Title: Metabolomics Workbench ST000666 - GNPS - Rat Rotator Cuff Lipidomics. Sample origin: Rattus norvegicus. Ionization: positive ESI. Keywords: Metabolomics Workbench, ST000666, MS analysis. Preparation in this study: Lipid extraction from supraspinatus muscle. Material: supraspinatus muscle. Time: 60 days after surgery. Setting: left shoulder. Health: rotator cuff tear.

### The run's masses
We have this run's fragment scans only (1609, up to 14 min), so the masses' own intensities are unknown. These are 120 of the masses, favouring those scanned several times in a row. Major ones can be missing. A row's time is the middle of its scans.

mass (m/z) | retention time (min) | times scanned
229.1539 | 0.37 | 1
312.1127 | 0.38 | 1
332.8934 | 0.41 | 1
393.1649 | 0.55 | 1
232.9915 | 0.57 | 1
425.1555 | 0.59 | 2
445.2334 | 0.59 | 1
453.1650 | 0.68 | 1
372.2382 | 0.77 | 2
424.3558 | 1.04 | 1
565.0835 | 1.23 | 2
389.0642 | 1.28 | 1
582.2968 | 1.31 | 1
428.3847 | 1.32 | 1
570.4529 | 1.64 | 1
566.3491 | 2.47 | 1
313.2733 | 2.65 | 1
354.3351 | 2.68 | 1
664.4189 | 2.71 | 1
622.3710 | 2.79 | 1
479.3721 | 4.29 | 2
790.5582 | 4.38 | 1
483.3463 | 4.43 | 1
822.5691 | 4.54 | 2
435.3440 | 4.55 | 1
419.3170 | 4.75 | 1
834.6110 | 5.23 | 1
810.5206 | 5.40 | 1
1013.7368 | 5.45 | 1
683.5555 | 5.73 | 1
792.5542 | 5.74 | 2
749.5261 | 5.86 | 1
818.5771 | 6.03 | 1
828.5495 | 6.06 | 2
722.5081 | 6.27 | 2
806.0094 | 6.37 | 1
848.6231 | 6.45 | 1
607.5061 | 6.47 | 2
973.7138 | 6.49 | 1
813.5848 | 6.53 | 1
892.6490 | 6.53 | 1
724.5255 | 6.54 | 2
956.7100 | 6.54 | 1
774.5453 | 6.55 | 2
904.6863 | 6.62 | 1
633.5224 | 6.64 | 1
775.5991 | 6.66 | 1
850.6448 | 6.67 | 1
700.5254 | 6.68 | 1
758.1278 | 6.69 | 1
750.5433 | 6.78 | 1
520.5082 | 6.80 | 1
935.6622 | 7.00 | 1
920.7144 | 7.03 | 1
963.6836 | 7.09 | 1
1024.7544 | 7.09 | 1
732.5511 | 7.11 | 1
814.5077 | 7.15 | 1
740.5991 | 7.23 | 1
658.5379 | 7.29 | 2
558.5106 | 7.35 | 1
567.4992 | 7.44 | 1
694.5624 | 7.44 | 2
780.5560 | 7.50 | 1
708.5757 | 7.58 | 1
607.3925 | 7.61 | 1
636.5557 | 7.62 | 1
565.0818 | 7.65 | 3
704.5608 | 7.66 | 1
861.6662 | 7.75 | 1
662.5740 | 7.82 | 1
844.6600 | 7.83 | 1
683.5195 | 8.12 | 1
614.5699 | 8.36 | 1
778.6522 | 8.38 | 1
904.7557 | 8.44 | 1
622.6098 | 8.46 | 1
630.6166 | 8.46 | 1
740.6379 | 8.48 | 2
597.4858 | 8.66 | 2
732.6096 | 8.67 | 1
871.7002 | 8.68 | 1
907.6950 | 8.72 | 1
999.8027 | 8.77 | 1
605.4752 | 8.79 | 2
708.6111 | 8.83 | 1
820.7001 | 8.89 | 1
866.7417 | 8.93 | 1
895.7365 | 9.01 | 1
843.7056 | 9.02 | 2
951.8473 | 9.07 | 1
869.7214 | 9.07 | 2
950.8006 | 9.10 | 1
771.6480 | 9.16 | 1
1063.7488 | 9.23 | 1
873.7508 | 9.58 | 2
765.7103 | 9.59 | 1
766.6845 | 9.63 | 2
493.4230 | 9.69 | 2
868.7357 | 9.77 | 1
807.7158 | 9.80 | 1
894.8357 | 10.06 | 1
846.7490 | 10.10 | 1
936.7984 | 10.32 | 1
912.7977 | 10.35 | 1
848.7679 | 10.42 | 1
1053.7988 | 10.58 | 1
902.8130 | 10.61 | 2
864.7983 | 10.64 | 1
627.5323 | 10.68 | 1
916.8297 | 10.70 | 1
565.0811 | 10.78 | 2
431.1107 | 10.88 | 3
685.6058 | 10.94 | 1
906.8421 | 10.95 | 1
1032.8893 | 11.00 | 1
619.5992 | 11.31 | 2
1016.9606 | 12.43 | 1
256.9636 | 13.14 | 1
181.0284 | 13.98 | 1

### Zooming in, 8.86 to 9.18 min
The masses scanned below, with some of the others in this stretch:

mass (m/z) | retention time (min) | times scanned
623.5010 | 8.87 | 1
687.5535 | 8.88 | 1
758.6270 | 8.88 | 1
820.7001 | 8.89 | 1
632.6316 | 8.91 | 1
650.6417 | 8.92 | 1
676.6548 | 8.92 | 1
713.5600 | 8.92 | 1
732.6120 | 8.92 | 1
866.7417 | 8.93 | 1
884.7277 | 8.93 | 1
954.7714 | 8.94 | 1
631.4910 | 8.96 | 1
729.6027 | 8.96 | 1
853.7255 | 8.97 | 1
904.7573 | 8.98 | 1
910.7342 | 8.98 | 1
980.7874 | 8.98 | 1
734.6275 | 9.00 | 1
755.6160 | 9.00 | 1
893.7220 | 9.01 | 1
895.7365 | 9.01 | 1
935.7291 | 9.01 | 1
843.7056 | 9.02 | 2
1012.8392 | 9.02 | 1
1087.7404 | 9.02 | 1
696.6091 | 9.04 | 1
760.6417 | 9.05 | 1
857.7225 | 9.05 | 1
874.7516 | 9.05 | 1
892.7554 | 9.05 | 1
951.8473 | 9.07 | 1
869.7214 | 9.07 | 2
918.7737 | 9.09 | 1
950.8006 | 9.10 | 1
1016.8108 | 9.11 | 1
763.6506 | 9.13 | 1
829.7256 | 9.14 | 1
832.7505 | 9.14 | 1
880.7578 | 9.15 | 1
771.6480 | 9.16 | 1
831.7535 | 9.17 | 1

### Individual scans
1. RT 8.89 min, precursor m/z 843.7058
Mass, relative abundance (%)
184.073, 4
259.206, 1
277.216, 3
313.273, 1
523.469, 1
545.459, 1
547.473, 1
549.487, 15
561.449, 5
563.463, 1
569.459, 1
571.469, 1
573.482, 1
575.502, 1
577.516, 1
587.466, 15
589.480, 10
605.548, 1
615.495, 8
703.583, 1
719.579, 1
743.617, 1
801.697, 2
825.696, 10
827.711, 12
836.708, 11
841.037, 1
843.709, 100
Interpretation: Tentative composition C51H96NaO7+.
Annotated peaks:
843.709 precursor
825.696 C51H94NaO6+ (H2O lost)
743.617 C45H84NaO6+
615.495 C37H68NaO5+
587.466 C35H64NaO5+
573.482 C35H66NaO4+
571.469 C35H64NaO4+
563.463 C33H64NaO5+
313.273 C19H37O3+
259.206 C18H27O+

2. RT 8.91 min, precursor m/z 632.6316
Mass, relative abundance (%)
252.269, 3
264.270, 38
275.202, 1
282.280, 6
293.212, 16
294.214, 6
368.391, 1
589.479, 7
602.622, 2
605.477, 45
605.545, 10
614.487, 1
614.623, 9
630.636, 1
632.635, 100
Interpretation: Tentative composition C42H82NO2+.

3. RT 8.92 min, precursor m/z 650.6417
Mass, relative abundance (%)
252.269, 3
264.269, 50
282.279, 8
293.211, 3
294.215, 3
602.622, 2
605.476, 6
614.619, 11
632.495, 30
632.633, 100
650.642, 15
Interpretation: Level 3: Cer 18:1;O2/24:0 | C42H83NO3 | [M+H]+. Double-bond positions are not determined.
Annotated peaks:
650.642 precursor
632.633 C42H82NO2+ (H2O lost)
282.279 C18H36NO+
264.269 C18H34N+

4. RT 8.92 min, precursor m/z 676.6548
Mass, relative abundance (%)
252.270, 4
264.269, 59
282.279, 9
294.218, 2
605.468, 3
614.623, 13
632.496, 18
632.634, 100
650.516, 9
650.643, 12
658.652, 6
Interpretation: Level 3: Cer 18:1;O2/26:1 | C44H85NO3 | [M+H]+. Double-bond positions are not determined.
Annotated peaks:
658.652 C44H84NO2+ (H2O lost)
650.643 C42H84NO3+ (C2H2 lost)
632.634 C42H82NO2+ (C2H4O lost)
614.623 C42H80NO+ (C2H6O2 lost)
282.279 C18H36NO+
264.269 C18H34N+

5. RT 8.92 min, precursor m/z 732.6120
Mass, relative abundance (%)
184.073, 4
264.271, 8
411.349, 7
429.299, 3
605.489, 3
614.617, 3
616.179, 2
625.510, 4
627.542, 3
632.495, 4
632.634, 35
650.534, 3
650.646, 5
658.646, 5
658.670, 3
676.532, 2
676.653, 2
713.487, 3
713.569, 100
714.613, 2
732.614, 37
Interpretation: Tentative composition C45H82NO6+. This scan alone may not settle the call. Much of the strong signal is not assigned to this ion.

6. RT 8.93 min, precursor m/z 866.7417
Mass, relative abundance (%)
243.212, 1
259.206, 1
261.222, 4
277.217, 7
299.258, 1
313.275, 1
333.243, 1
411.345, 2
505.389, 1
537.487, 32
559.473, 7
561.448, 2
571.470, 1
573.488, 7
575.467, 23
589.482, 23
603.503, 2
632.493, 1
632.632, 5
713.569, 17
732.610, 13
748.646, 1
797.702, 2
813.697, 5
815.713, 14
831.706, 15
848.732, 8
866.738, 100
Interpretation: Tentative composition C52H100NO8+.

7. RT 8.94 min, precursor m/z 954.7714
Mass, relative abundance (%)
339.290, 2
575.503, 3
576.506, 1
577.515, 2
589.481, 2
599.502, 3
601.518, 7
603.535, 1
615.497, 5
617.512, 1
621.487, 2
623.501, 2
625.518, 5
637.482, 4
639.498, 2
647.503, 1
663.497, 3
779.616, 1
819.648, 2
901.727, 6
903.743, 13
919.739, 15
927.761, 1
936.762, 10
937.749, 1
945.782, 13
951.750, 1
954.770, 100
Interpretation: Tentative composition C59H104NO8+.
Annotated peaks:
954.770 precursor
937.749 C59H101O8+ (NH3 lost)
936.762 C59H102NO7+ (H2O lost)
927.761 C58H103O8+ (HCN lost)
919.739 C59H99O7+ (H2O + NH3 lost)
901.727 C59H97O6+ (2 H2O + NH3 lost)
779.616 C50H83O6+
639.498 C41H67O5+
637.482 C41H65O5+
625.518 C41H69O4+
623.501 C41H67O4+
621.487 C41H65O4+
617.512 C39H69O5+
615.497 C39H67O5+
603.535 C39H71O4+
601.518 C39H69O4+
599.502 C39H67O4+
589.481 C37H65O5+
577.515 C37H69O4+
575.503 C37H67O4+
339.290 C21H39O3+

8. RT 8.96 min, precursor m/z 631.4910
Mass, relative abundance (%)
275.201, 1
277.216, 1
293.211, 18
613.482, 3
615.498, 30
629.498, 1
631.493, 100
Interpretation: Precursor loses H2O to 613.482. Tentative formulas, best first: C39H67O6+ 0.85; C34H67N2O8+ 0.10. The first would be C39H66O6 as [M+H]+. Under C39H67O6+: fragments: 613.482 C39H65O5+, 293.211 C18H29O3+, 277.216 C18H29O2+, 275.201 C18H27O2+.

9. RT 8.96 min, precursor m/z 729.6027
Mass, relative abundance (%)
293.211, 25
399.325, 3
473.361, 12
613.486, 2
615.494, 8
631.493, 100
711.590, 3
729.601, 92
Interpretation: Tentative formulas, best first: C46H81O6+ 0.80. The first would be C46H80O6 as [M+H]+. Under C46H81O6+: assigned product ions: 631.493 C39H67O6+, 615.494 C39H67O5+, 473.361 C30H49O4+, 293.211 C18H29O3+.

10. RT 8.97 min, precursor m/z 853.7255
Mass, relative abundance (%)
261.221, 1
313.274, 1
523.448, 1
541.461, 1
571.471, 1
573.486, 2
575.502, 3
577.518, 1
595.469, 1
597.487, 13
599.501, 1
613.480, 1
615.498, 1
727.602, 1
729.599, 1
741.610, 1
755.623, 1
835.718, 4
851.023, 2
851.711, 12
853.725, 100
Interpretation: Tentative composition C55H97O6+.
Annotated peaks:
853.725 precursor
835.718 C55H95O5+ (H2O lost)
755.623 C48H83O6+ (C7H14 lost)
729.599 C46H81O6+
615.498 C39H67O5+
613.480 C39H65O5+
599.501 C39H67O4+
597.487 C39H65O4+
595.469 C39H63O4+
577.518 C37H69O4+
575.502 C37H67O4+
573.486 C37H65O4+
571.471 C37H63O4+
541.461 C36H61O3+
523.448 C36H59O2+
313.274 C19H37O3+
261.221 C18H29O+

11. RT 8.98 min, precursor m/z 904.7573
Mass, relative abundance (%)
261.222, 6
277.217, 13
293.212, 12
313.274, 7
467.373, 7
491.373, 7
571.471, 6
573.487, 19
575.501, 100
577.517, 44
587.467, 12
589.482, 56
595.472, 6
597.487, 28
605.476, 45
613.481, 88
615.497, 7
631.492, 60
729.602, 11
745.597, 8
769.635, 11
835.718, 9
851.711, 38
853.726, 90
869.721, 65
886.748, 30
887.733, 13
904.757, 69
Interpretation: Ion formula C55H102NO8+; adduct and structure open. Likely class: Glycerolipids.
Annotated peaks:
904.757 precursor
887.733 C55H99O8+ (NH3 lost)
886.748 C55H100NO7+ (H2O lost)
869.721 C55H97O7+ (H2O + NH3 lost)
851.711 C55H95O6+ (2 H2O + NH3 lost)
745.597 C46H81O7+
729.602 C46H81O6+
631.492 C39H67O6+
615.497 C39H67O5+
605.476 C37H65O6+
589.482 C37H65O5+
587.467 C37H63O5+
577.517 C37H69O4+
575.501 C37H67O4+
573.487 C37H65O4+
571.471 C37H63O4+
491.373 C30H51O5+
467.373 C28H51O5+
313.274 C19H37O3+
293.212 C18H29O3+
277.217 C18H29O2+
261.222 C18H29O+

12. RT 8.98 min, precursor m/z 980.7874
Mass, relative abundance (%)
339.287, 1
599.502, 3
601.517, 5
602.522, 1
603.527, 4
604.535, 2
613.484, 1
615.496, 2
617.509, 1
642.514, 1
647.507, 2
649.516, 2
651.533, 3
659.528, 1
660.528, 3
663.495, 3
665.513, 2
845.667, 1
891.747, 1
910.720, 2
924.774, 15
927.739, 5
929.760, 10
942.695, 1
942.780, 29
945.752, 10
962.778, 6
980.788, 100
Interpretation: Precursor loses H2O to 962.778, H2O + NH3 to 945.752.

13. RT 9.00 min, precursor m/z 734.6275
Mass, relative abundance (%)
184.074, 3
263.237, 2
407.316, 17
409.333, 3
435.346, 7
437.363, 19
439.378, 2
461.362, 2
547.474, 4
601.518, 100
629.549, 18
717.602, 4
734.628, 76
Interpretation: Level 3: TG 42:3 | C45H80O6 | [M+NH4]+.
Annotated peaks:
734.628 precursor
717.602 C45H81O6+ (NH3 lost)
629.549 C41H73O4+
601.518 C39H69O4+
437.363 C27H49O4+
435.346 C27H47O4+
407.316 C25H43O4+

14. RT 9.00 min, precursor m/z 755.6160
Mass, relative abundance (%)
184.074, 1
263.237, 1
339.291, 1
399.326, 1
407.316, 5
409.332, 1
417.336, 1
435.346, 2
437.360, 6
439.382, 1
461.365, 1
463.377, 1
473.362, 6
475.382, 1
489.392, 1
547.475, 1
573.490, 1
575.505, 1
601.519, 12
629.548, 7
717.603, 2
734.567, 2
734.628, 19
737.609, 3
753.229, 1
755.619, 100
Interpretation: Tentative composition C48H83O6+.
Annotated peaks:
755.619 precursor
737.609 C48H81O5+ (H2O lost)
717.603 C45H81O6+ (C3H2 lost)
629.548 C41H73O4+
601.519 C39H69O4+
575.505 C37H67O4+
573.490 C37H65O4+
547.475 C35H63O4+
473.362 C30H49O4+
461.365 C29H49O4+
437.360 C27H49O4+
435.346 C27H47O4+
409.332 C25H45O4+
407.316 C25H43O4+
399.326 C27H43O2+
339.291 C21H39O3+

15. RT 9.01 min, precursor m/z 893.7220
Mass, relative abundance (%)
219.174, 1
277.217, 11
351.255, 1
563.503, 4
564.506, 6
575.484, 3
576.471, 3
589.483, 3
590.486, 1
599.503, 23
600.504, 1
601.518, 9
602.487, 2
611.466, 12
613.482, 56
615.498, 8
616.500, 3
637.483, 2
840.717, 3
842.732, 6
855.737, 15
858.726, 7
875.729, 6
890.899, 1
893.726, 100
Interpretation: Tentative composition C55H98NaO7+.
Annotated peaks:
893.726 precursor
637.483 C39H66NaO5+
277.217 C18H29O2+

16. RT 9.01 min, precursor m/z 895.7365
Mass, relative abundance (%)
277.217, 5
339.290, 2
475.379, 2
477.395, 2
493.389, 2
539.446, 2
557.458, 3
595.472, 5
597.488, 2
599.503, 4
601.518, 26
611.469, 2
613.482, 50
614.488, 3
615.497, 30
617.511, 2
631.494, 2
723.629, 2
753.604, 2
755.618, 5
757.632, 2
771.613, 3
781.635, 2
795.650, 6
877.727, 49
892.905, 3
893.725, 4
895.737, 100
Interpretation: Tentative composition C57H99O7+.
Annotated peaks:
895.737 precursor
877.727 C57H97O6+ (H2O lost)
795.650 C51H87O6+
771.613 C48H83O7+
757.632 C48H85O6+
755.618 C48H83O6+
723.629 C48H83O4+
631.494 C39H67O6+
617.511 C39H69O5+
615.497 C39H67O5+
613.482 C39H65O5+
611.469 C39H63O5+
601.518 C39H69O4+
599.503 C39H67O4+
595.472 C39H63O4+
557.458 C36H61O4+
539.446 C36H59O3+
493.389 C30H53O5+
475.379 C30H51O4+
277.217 C18H29O2+

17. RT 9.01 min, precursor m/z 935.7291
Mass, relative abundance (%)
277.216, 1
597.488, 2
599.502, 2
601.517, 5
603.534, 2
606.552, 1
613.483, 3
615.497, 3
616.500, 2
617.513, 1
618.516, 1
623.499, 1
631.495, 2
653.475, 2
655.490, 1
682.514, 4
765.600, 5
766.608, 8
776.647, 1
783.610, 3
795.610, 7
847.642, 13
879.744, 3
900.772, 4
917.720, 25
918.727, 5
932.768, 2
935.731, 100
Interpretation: Tentative composition C57H100NaO8+.
Annotated peaks:
935.731 precursor
917.720 C57H98NaO7+ (H2O lost)
847.642 C52H88NaO7+ (C5H12O lost)

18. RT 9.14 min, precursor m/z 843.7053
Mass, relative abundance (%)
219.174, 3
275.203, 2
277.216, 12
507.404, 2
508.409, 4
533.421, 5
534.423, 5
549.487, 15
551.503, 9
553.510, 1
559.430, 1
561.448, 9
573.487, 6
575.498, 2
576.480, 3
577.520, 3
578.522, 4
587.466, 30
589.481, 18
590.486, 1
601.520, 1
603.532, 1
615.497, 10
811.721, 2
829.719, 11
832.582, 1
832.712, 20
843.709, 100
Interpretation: Ion formula C53H95O7+; adduct and structure open. This ion alone may not settle the call.
Annotated peaks:
843.709 precursor
615.497 C39H67O5+
603.532 C39H71O4+
589.481 C37H65O5+
587.466 C37H63O5+
577.520 C37H69O4+
573.487 C37H65O4+
561.448 C35H61O5+
551.503 C35H67O4+
549.487 C35H65O4+
533.421 C33H57O5+
507.404 C31H55O5+
277.216 C18H29O2+
275.203 C18H27O2+
219.174 C15H23O+

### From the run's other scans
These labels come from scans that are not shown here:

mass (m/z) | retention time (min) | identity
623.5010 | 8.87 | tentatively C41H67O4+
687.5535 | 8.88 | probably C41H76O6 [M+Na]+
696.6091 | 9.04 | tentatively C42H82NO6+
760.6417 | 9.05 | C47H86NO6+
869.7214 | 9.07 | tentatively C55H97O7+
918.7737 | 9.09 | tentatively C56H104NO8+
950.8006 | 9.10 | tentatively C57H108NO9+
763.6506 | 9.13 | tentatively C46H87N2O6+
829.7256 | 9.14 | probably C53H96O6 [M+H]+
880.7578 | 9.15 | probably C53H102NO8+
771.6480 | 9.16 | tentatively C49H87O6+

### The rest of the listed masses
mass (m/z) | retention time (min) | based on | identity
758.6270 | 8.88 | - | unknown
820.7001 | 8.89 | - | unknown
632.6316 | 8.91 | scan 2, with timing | probably [M+H-H2O]+ of the molecule that gives 650.6417 (Cer 18:1;O2/24:0)
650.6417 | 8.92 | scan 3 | Cer 18:1;O2/24:0, C42H83NO3 [M+H]+
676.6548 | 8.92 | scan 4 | Cer 18:1;O2/26:1, C44H85NO3 [M+H]+
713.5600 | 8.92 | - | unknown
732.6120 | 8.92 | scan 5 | tentatively C45H82NO6+ (the spectrum may be mixed)
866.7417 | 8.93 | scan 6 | tentatively C52H100NO8+
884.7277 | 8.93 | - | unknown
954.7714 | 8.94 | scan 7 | tentatively C59H104NO8+
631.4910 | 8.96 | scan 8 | unknown
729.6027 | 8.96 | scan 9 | unknown
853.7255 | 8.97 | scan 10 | tentatively C55H97O6+
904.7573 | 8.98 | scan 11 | C55H102NO8+
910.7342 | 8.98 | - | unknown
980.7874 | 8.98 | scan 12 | unknown
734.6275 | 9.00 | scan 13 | TG 42:3, C45H80O6 [M+NH4]+
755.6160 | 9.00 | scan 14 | tentatively C48H83O6+
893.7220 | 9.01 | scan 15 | tentatively C55H98NaO7+
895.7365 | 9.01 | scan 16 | tentatively C57H99O7+
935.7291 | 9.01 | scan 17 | tentatively C57H100NaO8+
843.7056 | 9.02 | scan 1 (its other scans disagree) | tentatively C51H96NaO7+
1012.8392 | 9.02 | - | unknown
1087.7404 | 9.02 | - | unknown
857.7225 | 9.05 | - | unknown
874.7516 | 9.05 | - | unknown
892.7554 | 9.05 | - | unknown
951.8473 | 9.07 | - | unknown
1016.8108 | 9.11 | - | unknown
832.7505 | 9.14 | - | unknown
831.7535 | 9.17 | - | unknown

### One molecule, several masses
- At 8.92 min, 2 masses probably come from one molecule, Cer 18:1;O2/24:0 (C42H83NO3): 650.6417 [M+H]+ and 632.6316 [M+H-H2O]+.